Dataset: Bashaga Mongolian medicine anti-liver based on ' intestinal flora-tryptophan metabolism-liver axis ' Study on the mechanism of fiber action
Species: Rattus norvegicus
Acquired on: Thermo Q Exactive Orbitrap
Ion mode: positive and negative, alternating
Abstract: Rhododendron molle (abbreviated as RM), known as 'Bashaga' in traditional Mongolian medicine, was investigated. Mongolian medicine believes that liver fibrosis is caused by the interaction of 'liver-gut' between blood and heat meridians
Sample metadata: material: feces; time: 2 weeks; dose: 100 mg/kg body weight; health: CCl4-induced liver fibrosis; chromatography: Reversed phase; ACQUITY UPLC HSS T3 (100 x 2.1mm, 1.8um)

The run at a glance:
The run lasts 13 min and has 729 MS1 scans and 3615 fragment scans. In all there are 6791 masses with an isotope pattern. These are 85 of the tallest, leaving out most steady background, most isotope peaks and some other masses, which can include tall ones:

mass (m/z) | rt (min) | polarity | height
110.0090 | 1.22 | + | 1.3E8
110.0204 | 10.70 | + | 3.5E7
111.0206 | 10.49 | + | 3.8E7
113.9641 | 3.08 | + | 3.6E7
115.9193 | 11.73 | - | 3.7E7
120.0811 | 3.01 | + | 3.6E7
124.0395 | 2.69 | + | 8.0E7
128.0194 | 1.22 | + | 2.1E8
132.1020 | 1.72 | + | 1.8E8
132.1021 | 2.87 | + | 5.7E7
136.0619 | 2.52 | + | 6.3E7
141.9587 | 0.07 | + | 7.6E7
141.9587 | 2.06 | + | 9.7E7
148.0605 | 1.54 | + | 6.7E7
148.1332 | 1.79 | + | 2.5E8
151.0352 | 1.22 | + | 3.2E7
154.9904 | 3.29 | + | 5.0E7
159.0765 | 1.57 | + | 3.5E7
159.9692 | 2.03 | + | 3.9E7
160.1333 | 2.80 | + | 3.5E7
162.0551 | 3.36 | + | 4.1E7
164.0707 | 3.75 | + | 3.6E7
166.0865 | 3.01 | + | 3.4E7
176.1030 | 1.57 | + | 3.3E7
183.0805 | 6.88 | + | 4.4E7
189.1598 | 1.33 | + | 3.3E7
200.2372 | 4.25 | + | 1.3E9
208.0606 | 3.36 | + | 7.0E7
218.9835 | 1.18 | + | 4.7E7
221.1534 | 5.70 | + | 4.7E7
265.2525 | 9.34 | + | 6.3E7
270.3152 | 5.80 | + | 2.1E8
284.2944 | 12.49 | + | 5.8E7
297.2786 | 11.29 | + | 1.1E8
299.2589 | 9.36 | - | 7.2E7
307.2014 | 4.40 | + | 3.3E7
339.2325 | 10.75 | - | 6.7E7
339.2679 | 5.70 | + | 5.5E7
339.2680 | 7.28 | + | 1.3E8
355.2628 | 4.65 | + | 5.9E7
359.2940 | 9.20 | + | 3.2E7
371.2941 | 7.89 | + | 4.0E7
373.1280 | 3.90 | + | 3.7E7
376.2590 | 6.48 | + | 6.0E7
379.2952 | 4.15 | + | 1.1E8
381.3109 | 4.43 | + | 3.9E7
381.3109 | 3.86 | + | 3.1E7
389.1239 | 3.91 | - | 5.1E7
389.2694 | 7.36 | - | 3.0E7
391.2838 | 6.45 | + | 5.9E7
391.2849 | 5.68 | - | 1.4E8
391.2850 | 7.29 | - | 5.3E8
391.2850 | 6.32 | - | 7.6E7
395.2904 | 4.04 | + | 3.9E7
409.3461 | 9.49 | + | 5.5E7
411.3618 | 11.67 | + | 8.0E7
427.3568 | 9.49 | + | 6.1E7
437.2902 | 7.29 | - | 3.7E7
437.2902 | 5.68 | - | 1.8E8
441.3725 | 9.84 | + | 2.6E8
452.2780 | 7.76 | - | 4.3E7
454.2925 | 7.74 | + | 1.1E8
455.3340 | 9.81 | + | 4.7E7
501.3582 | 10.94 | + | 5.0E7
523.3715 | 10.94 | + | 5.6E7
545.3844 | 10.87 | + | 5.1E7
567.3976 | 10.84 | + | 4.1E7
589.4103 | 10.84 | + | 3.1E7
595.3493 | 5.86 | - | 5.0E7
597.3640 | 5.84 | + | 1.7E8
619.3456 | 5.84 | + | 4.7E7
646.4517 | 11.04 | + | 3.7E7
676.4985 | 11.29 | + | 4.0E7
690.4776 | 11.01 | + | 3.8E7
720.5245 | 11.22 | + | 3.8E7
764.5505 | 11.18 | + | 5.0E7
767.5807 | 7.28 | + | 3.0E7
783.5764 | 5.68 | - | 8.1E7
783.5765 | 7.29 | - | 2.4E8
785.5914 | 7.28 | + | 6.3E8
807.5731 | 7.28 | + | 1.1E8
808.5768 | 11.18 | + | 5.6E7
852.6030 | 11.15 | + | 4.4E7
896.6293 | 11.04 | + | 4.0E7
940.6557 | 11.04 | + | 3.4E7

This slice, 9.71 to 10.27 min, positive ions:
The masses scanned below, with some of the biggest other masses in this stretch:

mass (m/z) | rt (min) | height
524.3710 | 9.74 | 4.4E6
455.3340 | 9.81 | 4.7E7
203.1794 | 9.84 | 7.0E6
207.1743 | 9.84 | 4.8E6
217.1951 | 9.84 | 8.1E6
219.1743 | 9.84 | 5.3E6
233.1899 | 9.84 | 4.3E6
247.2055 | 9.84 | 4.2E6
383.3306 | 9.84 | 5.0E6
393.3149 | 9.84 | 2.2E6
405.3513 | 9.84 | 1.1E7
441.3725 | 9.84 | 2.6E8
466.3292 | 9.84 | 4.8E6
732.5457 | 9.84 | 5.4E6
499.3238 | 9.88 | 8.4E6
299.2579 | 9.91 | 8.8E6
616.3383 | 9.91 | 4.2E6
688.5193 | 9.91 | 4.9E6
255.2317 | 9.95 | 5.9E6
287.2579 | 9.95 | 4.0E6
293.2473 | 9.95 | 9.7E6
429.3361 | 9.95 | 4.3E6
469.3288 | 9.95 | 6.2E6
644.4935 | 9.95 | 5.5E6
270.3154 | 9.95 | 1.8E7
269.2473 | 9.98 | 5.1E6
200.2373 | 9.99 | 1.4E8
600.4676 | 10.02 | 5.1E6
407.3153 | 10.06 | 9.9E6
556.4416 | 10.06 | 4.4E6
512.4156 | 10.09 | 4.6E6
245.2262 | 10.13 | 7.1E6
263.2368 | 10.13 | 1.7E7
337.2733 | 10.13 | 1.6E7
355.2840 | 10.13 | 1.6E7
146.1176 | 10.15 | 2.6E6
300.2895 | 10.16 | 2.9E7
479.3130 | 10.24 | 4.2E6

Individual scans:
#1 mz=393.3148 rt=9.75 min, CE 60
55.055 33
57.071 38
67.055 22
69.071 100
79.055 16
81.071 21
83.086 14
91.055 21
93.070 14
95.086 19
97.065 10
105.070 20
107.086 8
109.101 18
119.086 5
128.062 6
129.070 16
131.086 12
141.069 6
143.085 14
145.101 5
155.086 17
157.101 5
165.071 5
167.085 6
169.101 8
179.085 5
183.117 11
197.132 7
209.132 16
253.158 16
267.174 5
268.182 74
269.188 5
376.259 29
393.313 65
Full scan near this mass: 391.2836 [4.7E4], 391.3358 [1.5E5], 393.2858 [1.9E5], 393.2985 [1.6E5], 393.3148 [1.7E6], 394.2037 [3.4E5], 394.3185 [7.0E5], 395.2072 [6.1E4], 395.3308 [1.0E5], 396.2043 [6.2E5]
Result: Small ions: 131.086 C10H11+, 109.101 C8H13+, 107.086 C8H11+, 105.070 C8H9+, 97.065 C6H9O+, 95.086 C7H11+, 93.070 C7H9+, 91.055 C7H7+, 83.086 C6H11+, 81.071 C6H9+, 79.055 C6H7+. Often a marker: 91.055 (benzyl or tropylium); isomers are possible.

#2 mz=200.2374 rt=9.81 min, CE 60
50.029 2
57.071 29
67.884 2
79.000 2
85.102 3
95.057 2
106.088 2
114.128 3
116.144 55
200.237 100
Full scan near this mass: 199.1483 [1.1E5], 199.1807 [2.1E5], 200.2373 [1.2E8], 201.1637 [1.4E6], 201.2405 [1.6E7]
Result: Ion formula C13H30N+; adduct and structure open. (p = 1.00). Likely class: Organonitrogen compounds.
Annotated peaks:
  57.071 C4H9+ (C9H21N lost)
  85.102 C6H13+ (C7H17N lost)
  114.128 C7H16N+ (C6H14 lost)
  116.144 C7H18N+ (C6H12 lost)
  200.237 C13H30N+ precursor

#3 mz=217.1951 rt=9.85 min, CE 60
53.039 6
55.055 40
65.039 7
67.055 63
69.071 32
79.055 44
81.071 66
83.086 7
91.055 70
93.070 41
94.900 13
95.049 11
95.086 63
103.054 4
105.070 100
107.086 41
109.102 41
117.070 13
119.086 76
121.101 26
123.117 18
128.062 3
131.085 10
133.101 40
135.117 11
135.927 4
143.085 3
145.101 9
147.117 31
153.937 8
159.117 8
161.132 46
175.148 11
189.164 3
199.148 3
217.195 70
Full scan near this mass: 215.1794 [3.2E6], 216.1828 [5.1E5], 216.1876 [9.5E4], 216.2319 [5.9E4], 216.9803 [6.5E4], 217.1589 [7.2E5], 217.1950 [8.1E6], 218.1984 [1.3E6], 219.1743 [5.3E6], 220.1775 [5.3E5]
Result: Ion formula C16H25+; adduct and structure open. (p = 0.99).
Annotated peaks:
  53.039 C4H5+ (C12H20 lost)
  55.055 C4H7+ (C12H18 lost)
  65.039 C5H5+ (C11H20 lost)
  67.055 C5H7+ (C11H18 lost)
  69.071 C5H9+ (C11H16 lost)
  79.055 C6H7+ (C10H18 lost)
  81.071 C6H9+ (C10H16 lost)
  83.086 C6H11+ (C10H14 lost)
  91.055 C7H7+ (C9H18 lost)
  93.070 C7H9+ (C9H16 lost)
  95.086 C7H11+ (C9H14 lost)
  105.070 C8H9+ (C8H16 lost)
  107.086 C8H11+ (C8H14 lost)
  109.102 C8H13+ (C8H12 lost)
  117.070 C9H9+ (C7H16 lost)
  119.086 C9H11+ (C7H14 lost)
  121.101 C9H13+ (C7H12 lost)
  123.117 C9H15+ (C7H10 lost)
  131.085 C10H11+ (C6H14 lost)
  133.101 C10H13+ (C6H12 lost)
  135.117 C10H15+ (C6H10 lost)
  145.101 C11H13+ (C5H12 lost)
  147.117 C11H15+ (C5H10 lost)
  159.117 C12H15+ (C4H10 lost)
  161.132 C12H17+ (C4H8 lost)
  217.195 C16H25+ precursor

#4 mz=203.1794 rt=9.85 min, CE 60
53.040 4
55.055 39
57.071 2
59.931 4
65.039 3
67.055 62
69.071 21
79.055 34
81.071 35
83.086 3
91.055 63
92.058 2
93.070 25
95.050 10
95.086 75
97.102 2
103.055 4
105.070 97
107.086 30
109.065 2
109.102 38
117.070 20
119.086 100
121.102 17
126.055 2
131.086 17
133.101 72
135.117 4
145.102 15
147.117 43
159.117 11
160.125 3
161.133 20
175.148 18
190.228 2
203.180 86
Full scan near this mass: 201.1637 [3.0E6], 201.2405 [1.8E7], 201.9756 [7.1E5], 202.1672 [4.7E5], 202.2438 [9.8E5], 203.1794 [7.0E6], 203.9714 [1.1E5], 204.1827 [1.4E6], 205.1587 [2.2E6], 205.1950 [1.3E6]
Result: Ion formula C15H23+; adduct and structure open. (p = 1.00).
Annotated peaks:
  53.040 C4H5+ (C11H18 lost)
  55.055 C4H7+ (C11H16 lost)
  67.055 C5H7+ (C10H16 lost)
  69.071 C5H9+ (C10H14 lost)
  79.055 C6H7+ (C9H16 lost)
  81.071 C6H9+ (C9H14 lost)
  91.055 C7H7+ (C8H16 lost)
  93.070 C7H9+ (C8H14 lost)
  95.086 C7H11+ (C8H12 lost)
  105.070 C8H9+ (C7H14 lost)
  107.086 C8H11+ (C7H12 lost)
  109.102 C8H13+ (C7H10 lost)
  117.070 C9H9+ (C6H14 lost)
  119.086 C9H11+ (C6H12 lost)
  121.102 C9H13+ (C6H10 lost)
  131.086 C10H11+ (C5H12 lost)
  133.101 C10H13+ (C5H10 lost)
  145.102 C11H13+ (C4H10 lost)
  147.117 C11H15+ (C4H8 lost)
  159.117 C12H15+ (C3H8 lost)
  161.133 C12H17+ (C3H6 lost)
  175.148 C13H19+ (C2H4 lost)
  203.180 C15H23+ precursor

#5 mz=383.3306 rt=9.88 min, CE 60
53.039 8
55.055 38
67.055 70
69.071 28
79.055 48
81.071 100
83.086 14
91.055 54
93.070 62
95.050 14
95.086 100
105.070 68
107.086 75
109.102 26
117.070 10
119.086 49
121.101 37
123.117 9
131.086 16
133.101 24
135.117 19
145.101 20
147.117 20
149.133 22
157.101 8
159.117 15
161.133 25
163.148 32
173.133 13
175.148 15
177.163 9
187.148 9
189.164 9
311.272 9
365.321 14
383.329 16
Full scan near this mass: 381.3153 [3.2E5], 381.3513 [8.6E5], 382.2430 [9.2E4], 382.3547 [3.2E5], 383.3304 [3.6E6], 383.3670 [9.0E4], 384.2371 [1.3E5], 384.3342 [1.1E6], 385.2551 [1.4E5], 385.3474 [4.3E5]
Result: Ion formula C27H43O+; adduct and structure open. (p = 1.00).
Annotated peaks:
  53.039 C4H5+
  55.055 C4H7+
  67.055 C5H7+
  69.071 C5H9+
  79.055 C6H7+
  81.071 C6H9+
  83.086 C6H11+
  91.055 C7H7+
  93.070 C7H9+
  95.050 C6H7O+
  95.086 C7H11+
  105.070 C8H9+
  107.086 C8H11+
  109.102 C8H13+
  117.070 C9H9+
  119.086 C9H11+
  121.101 C9H13+
  123.117 C9H15+
  131.086 C10H11+
  133.101 C10H13+
  135.117 C10H15+
  145.101 C11H13+
  147.117 C11H15+
  149.133 C11H17+
  157.101 C12H13+
  159.117 C12H15+
  161.133 C12H17+
  163.148 C12H19+
  173.133 C13H17+
  175.148 C13H19+
  187.148 C14H19+ (C13H24O lost)
  189.164 C14H21+ (C13H22O lost)
  365.321 C27H41+ (H2O lost)
  383.329 C27H43O+ precursor

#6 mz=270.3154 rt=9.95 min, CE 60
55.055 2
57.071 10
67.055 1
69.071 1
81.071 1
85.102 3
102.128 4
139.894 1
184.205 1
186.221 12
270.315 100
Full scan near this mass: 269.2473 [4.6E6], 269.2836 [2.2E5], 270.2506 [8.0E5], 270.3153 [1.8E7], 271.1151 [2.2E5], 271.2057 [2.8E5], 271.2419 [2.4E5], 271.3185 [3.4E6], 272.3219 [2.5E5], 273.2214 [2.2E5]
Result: Ion formula C18H40N+; adduct and structure open. (p = 1.00). Likely class: Organonitrogen compounds.
Annotated peaks:
  55.055 C4H7+
  57.071 C4H9+
  69.071 C5H9+
  85.102 C6H13+ (C12H27N lost)
  102.128 C6H16N+ (C12H24 lost)
  186.221 C12H28N+ (C6H12 lost)
  270.315 C18H40N+ precursor

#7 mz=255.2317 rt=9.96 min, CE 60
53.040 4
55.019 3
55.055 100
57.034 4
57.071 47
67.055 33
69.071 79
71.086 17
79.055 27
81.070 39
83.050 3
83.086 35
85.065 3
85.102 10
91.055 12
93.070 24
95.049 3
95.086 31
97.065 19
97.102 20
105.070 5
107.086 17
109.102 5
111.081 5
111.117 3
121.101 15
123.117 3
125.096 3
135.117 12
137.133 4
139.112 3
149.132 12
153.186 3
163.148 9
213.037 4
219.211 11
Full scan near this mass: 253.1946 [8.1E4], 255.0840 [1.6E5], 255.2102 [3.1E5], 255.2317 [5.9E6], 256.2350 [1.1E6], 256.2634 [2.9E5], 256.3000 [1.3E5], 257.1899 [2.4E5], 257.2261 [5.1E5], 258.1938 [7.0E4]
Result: Ion formula C16H31O2+; adduct and structure open. (p = 1.00). Likely class: Fatty Acyls.
Annotated peaks:
  55.055 C4H7+
  57.034 C3H5O+ (C13H26O lost)
  57.071 C4H9+ (C12H22O2 lost)
  67.055 C5H7+ (C11H24O2 lost)
  69.071 C5H9+ (C11H22O2 lost)
  71.086 C5H11+ (C11H20O2 lost)
  79.055 C6H7+
  81.070 C6H9+ (C10H22O2 lost)
  83.086 C6H11+ (C10H20O2 lost)
  85.102 C6H13+ (C10H18O2 lost)
  91.055 C7H7+
  93.070 C7H9+
  95.086 C7H11+ (C9H20O2 lost)
  97.065 C6H9O+ (C10H22O lost)
  97.102 C7H13+ (C9H18O2 lost)
  105.070 C8H9+
  107.086 C8H11+
  109.102 C8H13+ (C8H18O2 lost)
  111.081 C7H11O+ (C9H20O lost)
  121.101 C9H13+
  135.117 C10H15+
  219.211 C16H27+ (2 H2O lost)

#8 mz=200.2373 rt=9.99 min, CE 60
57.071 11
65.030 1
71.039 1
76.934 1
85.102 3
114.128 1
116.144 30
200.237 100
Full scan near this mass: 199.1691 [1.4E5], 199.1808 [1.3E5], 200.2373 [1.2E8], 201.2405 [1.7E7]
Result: Ion formula C13H30N+; adduct and structure open. (p = 1.00). Likely class: Organonitrogen compounds.
Annotated peaks:
  57.071 C4H9+ (C9H21N lost)
  85.102 C6H13+ (C7H17N lost)
  116.144 C7H18N+ (C6H12 lost)
  200.237 C13H30N+ precursor

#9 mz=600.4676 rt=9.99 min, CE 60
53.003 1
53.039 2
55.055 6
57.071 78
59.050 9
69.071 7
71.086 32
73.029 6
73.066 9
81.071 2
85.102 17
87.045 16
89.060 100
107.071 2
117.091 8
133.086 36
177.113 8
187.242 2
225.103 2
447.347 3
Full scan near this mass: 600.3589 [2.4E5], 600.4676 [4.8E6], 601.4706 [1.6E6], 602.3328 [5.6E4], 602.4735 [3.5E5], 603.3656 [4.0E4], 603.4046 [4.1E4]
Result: Polidocanol, CCCCCCCCCCCCOCCOCCOCCOCCOCCOCCOCCOCCOCCO or a close isomer (C30H62O10, [M+NH4]+). (p = 0.93). Likely class: Organooxygen compounds.
Annotated peaks:
  55.055 C4H7+
  57.071 C4H9+
  59.050 C3H7O+
  69.071 C5H9+
  71.086 C5H11+
  73.029 C3H5O2+
  73.066 C4H9O+
  85.102 C6H13+
  87.045 C4H7O2+
  89.060 C4H9O2+
  117.091 C6H13O2+
  133.086 C6H13O3+
  177.113 C8H17O4+

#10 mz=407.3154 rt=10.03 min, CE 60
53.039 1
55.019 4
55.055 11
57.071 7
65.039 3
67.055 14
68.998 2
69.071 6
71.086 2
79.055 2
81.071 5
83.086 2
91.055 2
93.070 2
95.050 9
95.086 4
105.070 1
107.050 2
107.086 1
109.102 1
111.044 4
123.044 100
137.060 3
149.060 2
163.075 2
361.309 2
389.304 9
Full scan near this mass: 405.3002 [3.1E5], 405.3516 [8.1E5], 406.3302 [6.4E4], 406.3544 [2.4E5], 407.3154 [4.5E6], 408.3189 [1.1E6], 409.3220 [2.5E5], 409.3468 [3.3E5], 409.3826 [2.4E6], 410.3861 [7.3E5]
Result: Likely formula C25H42O4 ([M+H]+, ion C25H43O4+). (p = 0.95). Likely class: Fatty Acyls.
Annotated peaks:
  55.055 C4H7+
  57.071 C4H9+
  67.055 C5H7+
  69.071 C5H9+
  81.071 C6H9+
  95.050 C6H7O+
  95.086 C7H11+
  123.044 C7H7O2+

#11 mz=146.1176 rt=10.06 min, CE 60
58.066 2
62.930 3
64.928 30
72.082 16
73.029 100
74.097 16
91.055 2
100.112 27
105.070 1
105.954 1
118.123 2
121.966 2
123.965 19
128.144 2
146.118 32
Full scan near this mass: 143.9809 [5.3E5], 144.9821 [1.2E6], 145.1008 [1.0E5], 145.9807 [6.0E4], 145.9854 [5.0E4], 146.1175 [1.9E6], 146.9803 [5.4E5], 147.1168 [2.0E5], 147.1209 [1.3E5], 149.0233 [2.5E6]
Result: Ion formula C7H16NO2+; adduct and structure open. (p = 1.00).
Annotated peaks:
  72.082 C4H10N+ (C3H6O2 lost)
  73.029 C3H5O2+ (C4H11N lost)
  74.097 C4H12N+ (C3H4O2 lost)
  100.112 C6H14N+ (CH2O2 lost)
  146.118 C7H16NO2+ precursor

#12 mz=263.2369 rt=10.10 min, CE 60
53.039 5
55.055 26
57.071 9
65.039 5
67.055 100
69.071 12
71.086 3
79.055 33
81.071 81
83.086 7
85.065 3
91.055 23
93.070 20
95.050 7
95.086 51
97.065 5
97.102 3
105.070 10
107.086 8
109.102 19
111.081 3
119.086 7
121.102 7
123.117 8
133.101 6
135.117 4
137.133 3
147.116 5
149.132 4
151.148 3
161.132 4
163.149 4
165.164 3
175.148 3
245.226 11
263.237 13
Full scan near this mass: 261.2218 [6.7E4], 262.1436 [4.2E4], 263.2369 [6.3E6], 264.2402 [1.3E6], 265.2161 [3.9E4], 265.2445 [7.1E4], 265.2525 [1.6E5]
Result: Ion formula C18H31O+; adduct and structure open. (p = 1.00). Likely class: Fatty Acyls. Possibly formed in the source.
Annotated peaks:
  53.039 C4H5+
  55.055 C4H7+
  57.071 C4H9+
  65.039 C5H5+ (C13H26O lost)
  67.055 C5H7+ (C13H24O lost)
  69.071 C5H9+ (C13H22O lost)
  79.055 C6H7+ (C12H24O lost)
  81.071 C6H9+ (C12H22O lost)
  83.086 C6H11+ (C12H20O lost)
  91.055 C7H7+ (C11H24O lost)
  93.070 C7H9+ (C11H22O lost)
  95.050 C6H7O+ (C12H24 lost)
  95.086 C7H11+ (C11H20O lost)
  97.065 C6H9O+ (C12H22 lost)
  105.070 C8H9+ (C10H22O lost)
  107.086 C8H11+ (C10H20O lost)
  109.102 C8H13+ (C10H18O lost)
  119.086 C9H11+ (C9H20O lost)
  121.102 C9H13+ (C9H18O lost)
  123.117 C9H15+ (C9H16O lost)
  133.101 C10H13+ (C8H18O lost)
  149.132 C11H17+ (C7H14O lost)
  263.237 C18H31O+ precursor

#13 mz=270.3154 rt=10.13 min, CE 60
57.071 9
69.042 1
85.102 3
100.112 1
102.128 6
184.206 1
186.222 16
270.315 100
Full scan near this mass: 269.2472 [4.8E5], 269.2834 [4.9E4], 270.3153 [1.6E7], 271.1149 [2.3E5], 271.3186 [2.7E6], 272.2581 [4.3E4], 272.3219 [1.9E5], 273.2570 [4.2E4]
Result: Ion formula C18H40N+; adduct and structure open. (p = 1.00). Likely class: Organonitrogen compounds.
Annotated peaks:
  57.071 C4H9+
  85.102 C6H13+ (C12H27N lost)
  100.112 C6H14N+ (C12H26 lost)
  102.128 C6H16N+ (C12H24 lost)
  184.206 C12H26N+ (C6H14 lost)
  186.222 C12H28N+ (C6H12 lost)
  270.315 C18H40N+ precursor

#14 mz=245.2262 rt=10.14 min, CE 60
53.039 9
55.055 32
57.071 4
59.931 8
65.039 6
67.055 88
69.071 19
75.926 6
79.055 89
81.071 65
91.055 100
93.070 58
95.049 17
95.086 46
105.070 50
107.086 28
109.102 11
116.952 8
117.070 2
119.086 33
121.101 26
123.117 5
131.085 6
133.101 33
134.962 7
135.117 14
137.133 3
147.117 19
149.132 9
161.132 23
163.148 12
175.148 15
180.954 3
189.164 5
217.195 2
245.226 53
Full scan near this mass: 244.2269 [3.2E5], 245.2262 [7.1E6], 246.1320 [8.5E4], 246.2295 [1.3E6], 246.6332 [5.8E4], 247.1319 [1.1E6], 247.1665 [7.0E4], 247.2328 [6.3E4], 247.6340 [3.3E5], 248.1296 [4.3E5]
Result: Ion formula C18H29+; adduct and structure open. Possibly formed in the source. (p = 1.00).
Annotated peaks:
  53.039 C4H5+ (C14H24 lost)
  55.055 C4H7+ (C14H22 lost)
  57.071 C4H9+ (C14H20 lost)
  65.039 C5H5+ (C13H24 lost)
  67.055 C5H7+ (C13H22 lost)
  69.071 C5H9+ (C13H20 lost)
  79.055 C6H7+ (C12H22 lost)
  81.071 C6H9+ (C12H20 lost)
  91.055 C7H7+ (C11H22 lost)
  93.070 C7H9+ (C11H20 lost)
  95.086 C7H11+ (C11H18 lost)
  105.070 C8H9+ (C10H20 lost)
  107.086 C8H11+ (C10H18 lost)
  109.102 C8H13+ (C10H16 lost)
  119.086 C9H11+ (C9H18 lost)
  121.101 C9H13+ (C9H16 lost)
  123.117 C9H15+ (C9H14 lost)
  131.085 C10H11+ (C8H18 lost)
  133.101 C10H13+ (C8H16 lost)
  135.117 C10H15+ (C8H14 lost)
  147.117 C11H15+ (C7H14 lost)
  149.132 C11H17+ (C7H12 lost)
  161.132 C12H17+ (C6H12 lost)
  163.148 C12H19+ (C6H10 lost)
  175.148 C13H19+ (C5H10 lost)
  189.164 C14H21+ (C4H8 lost)
  245.226 C18H29+ precursor

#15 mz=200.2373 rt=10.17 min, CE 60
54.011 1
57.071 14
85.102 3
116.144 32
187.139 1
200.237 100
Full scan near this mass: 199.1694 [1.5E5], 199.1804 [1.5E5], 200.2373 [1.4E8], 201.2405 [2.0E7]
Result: Ion formula C13H30N+; adduct and structure open. (p = 0.99). Likely class: Organonitrogen compounds.
Annotated peaks:
  57.071 C4H9+ (C9H21N lost)
  85.102 C6H13+ (C7H17N lost)
  116.144 C7H18N+ (C6H12 lost)
  200.237 C13H30N+ precursor

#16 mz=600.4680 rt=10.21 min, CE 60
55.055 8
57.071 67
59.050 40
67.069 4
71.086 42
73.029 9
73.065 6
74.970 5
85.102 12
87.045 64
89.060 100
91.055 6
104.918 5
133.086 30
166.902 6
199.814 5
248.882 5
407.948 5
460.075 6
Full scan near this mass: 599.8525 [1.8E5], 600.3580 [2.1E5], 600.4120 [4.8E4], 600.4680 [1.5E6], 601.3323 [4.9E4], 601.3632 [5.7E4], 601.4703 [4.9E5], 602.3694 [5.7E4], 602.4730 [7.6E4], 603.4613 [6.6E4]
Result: Polidocanol, CCCCCCCCCCCCOCCOCCOCCOCCOCCOCCOCCOCCOCCO or a close isomer (C30H62O10, [M+NH4]+). (p = 0.97). Likely class: Organooxygen compounds.
Annotated peaks:
  55.055 C4H7+
  57.071 C4H9+
  59.050 C3H7O+
  71.086 C5H11+
  73.029 C3H5O2+
  73.065 C4H9O+
  85.102 C6H13+
  87.045 C4H7O2+
  89.060 C4H9O2+
  91.055 C7H7+
  133.086 C6H13O3+
Candidates for C30H62O10 [M+NH4]+, with the chance of each:
  Polidocanol, CCCCCCCCCCCCOCCOCCOCCOCCOCCOCCOCCOCCOCCO 0.43
  something else 0.57

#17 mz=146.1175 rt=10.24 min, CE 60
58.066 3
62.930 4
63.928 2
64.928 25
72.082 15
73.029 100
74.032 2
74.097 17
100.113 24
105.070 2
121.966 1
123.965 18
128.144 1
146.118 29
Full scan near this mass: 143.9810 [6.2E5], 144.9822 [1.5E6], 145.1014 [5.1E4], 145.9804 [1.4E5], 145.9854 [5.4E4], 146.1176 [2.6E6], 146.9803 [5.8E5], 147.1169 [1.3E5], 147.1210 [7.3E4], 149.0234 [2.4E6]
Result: Ion formula C7H16NO2+; adduct and structure open. (p = 1.00).
Annotated peaks:
  72.082 C4H10N+ (C3H6O2 lost)
  73.029 C3H5O2+ (C4H11N lost)
  74.097 C4H12N+ (C3H4O2 lost)
  100.113 C6H14N+ (CH2O2 lost)
  146.118 C7H16NO2+ precursor

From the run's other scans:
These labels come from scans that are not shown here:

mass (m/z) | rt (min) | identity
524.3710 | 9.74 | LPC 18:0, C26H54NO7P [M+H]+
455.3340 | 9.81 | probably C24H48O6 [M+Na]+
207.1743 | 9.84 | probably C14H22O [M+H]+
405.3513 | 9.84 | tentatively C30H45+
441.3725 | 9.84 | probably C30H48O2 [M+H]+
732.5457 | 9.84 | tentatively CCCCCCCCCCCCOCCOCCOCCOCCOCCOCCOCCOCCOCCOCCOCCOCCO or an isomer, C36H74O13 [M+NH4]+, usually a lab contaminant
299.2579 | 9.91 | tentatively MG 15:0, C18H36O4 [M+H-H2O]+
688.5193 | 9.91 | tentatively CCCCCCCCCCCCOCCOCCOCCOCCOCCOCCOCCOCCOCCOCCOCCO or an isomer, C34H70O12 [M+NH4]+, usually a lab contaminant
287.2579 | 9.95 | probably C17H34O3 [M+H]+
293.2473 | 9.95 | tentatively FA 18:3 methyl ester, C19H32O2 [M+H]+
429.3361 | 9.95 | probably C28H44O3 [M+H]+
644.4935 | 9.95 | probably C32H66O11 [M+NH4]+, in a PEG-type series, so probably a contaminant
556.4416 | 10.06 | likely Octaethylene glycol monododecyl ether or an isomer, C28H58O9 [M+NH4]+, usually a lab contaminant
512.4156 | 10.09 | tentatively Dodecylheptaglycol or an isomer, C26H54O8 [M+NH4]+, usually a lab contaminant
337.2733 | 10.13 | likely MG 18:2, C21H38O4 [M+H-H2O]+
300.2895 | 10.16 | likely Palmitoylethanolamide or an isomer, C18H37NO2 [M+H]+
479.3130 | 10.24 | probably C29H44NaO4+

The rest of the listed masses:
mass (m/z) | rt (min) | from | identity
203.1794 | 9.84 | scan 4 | C15H23+
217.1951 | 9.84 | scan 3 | C16H25+
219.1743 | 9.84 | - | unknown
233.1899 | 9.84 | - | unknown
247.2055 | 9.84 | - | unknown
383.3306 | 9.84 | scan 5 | C27H43O+
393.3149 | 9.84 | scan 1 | unknown
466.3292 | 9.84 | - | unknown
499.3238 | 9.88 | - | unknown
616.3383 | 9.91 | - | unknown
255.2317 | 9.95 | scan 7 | C16H31O2+
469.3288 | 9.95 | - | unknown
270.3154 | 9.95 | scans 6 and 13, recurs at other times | C18H40N+ (perhaps background, or a peak's tail)
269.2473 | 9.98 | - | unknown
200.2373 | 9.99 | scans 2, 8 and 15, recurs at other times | C13H30N+ (perhaps background, or a peak's tail)
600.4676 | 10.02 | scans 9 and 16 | Polidocanol or an isomer, C30H62O10 [M+NH4]+, usually a lab contaminant
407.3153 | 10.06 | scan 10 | probably C25H42O4 [M+H]+
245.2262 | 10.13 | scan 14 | C18H29+
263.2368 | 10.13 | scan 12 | C18H31O+
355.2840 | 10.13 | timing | probably [M+H]+ of the molecule that gives 337.2733 (likely MG 18:2)
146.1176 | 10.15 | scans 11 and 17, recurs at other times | C7H16NO2+ (perhaps background, or a peak's tail)

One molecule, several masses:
- At 10.13 min, 2 masses probably come from one molecule, likely MG 18:2 (C21H38O4): 337.2733 [M+H-H2O]+ and 355.2840 [M+H]+.